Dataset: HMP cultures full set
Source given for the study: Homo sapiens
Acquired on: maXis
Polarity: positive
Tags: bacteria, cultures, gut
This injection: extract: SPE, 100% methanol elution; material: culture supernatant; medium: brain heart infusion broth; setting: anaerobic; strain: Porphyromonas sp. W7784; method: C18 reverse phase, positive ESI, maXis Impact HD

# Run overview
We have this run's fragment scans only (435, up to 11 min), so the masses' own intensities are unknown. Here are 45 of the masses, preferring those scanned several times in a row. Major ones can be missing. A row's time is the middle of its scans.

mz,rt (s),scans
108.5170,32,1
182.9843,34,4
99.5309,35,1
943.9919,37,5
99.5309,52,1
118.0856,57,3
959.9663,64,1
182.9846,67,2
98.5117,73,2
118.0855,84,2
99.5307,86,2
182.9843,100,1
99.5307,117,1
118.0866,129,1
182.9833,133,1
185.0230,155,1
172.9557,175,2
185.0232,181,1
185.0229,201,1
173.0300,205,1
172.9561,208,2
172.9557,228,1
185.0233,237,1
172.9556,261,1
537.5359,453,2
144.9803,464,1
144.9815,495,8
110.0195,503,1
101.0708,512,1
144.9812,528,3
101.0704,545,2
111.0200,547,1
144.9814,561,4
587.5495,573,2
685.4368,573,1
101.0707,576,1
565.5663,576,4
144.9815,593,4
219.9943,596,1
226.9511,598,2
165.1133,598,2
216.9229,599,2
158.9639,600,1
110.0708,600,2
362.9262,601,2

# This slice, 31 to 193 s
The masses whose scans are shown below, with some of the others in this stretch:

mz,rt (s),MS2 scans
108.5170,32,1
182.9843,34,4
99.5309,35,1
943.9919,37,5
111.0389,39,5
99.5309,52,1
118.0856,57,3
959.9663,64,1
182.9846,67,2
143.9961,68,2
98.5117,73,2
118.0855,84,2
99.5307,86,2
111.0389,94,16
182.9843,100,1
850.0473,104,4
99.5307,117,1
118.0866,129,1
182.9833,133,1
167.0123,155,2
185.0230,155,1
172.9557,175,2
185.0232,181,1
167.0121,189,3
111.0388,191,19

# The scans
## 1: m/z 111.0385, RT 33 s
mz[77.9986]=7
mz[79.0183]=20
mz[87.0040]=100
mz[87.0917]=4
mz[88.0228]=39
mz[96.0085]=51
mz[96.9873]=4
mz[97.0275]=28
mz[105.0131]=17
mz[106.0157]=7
No confident formula. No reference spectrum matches.

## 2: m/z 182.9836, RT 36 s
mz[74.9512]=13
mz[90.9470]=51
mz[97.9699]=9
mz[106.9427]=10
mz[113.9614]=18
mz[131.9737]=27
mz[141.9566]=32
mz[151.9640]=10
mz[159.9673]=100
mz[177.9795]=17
Reads as inorganic or metal-containing ion. This scan alone may not settle the call. (p = 0.72)

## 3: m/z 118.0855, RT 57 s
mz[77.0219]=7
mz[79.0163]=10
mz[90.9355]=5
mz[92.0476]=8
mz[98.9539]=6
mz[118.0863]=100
Ion formula probably C5H12NO2+.

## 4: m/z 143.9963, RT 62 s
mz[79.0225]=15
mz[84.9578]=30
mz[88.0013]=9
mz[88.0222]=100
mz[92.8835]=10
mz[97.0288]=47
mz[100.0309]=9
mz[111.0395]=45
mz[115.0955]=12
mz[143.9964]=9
No confident formula. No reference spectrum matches.

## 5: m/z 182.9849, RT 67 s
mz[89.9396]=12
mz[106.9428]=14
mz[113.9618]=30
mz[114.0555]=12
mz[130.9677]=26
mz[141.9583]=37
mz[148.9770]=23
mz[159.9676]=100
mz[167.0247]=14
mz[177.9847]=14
Reads as inorganic or metal-containing ion. This scan alone may not settle the call. (p = 0.78)

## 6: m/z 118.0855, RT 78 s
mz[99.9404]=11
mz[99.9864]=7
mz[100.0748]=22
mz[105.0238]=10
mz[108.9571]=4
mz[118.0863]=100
Ion formula C5H12NO2+; adduct and structure open.

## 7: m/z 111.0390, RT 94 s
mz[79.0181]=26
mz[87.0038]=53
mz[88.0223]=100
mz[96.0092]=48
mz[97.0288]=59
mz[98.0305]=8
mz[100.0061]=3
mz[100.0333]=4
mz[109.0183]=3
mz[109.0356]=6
No confident formula. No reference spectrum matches.

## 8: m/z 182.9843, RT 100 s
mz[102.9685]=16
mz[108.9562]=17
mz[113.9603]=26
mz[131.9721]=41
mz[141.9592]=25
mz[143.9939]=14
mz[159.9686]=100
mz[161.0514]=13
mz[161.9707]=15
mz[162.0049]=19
Reads as inorganic or metal-containing ion. This scan alone may not settle the call. (p = 0.77)

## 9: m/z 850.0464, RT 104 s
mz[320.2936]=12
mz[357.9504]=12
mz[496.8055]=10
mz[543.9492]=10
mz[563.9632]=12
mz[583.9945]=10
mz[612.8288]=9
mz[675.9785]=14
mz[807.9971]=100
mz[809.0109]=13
Mass differences fit C3H6 to 807.9971. No confident formula. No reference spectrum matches.

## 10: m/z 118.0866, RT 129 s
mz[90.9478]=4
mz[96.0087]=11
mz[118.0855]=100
Ion formula probably C5H12NO2+. This scan alone may not settle the call.

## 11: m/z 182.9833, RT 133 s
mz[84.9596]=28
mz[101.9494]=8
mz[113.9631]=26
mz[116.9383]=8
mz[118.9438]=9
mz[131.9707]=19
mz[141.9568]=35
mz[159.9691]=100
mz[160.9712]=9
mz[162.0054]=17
Reads as inorganic or metal-containing ion. This scan alone may not settle the call. (p = 0.59)

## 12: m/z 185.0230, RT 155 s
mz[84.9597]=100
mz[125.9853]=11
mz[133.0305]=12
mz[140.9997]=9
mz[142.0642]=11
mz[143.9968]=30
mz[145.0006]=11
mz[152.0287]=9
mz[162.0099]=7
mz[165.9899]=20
Probably not a sample metabolite as such: calcium adduct ion, CaC5H9N2O3+. This scan alone may not settle the call. (p = 0.91)

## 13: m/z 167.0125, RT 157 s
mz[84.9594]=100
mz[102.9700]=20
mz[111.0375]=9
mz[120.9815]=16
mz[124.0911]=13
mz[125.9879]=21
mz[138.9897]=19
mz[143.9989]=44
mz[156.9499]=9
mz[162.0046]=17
Reads as inorganic or metal-containing ion. (p = 0.80)

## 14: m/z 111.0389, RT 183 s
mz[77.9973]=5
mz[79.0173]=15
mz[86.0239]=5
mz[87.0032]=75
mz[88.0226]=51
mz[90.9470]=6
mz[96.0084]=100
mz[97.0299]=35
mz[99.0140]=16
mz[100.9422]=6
No confident formula. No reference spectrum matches.

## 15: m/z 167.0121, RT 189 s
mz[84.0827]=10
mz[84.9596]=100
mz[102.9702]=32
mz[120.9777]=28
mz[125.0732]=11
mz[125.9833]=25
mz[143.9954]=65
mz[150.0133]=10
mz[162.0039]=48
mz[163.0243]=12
Reads as inorganic or metal-containing ion. (p = 0.80)

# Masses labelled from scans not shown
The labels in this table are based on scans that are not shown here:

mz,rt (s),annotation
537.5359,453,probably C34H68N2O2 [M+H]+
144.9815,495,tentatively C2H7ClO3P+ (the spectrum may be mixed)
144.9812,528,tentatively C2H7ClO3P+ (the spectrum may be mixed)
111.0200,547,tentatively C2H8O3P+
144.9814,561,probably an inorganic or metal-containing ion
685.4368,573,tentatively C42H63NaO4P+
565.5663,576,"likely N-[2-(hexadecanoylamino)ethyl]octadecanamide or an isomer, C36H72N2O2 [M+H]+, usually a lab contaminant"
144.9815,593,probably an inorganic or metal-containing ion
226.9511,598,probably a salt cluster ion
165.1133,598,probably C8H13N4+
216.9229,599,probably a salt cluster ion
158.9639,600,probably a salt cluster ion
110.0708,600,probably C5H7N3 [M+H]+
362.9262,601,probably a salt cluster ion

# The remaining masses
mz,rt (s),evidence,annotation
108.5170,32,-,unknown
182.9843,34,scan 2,probably an inorganic or metal-containing ion
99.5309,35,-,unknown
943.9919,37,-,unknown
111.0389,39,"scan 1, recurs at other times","unknown (perhaps background, or a peak's tail)"
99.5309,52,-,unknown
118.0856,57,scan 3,tentatively C5H12NO2+
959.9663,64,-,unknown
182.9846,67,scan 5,probably an inorganic or metal-containing ion
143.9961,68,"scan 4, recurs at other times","unknown (perhaps background, or a peak's tail)"
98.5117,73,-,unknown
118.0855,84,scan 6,probably C5H12NO2+
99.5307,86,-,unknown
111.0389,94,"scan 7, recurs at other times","unknown (perhaps background, or a peak's tail)"
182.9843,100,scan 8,probably an inorganic or metal-containing ion
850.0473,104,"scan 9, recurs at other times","unknown (perhaps background, or a peak's tail)"
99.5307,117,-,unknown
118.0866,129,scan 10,tentatively C5H12NO2+
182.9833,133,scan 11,probably an inorganic or metal-containing ion
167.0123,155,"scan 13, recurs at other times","probably an inorganic or metal-containing ion (perhaps background, or a peak's tail)"
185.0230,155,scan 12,probably a calcium adduct ion
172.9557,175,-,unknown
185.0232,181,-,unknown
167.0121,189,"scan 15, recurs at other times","probably an inorganic or metal-containing ion (perhaps background, or a peak's tail)"
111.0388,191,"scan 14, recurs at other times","unknown (perhaps background, or a peak's tail)"
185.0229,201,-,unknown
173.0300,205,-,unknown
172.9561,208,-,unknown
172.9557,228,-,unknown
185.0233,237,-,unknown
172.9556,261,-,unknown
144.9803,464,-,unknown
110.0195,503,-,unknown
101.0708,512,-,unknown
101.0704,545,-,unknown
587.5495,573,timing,"probably [M+Na]+ of the molecule that gives 565.5663 (likely N-[2-(hexadecanoylamino)ethyl]octadecanamide or an isomer), usually a lab contaminant"
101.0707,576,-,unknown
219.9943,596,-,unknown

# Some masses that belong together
- At 576 s, 2 masses probably come from one molecule, likely N-[2-(hexadecanoylamino)ethyl]octadecanamide or an isomer (C36H72N2O2), usually a lab contaminant: 565.5663 [M+H]+ and 587.5495 [M+Na]+.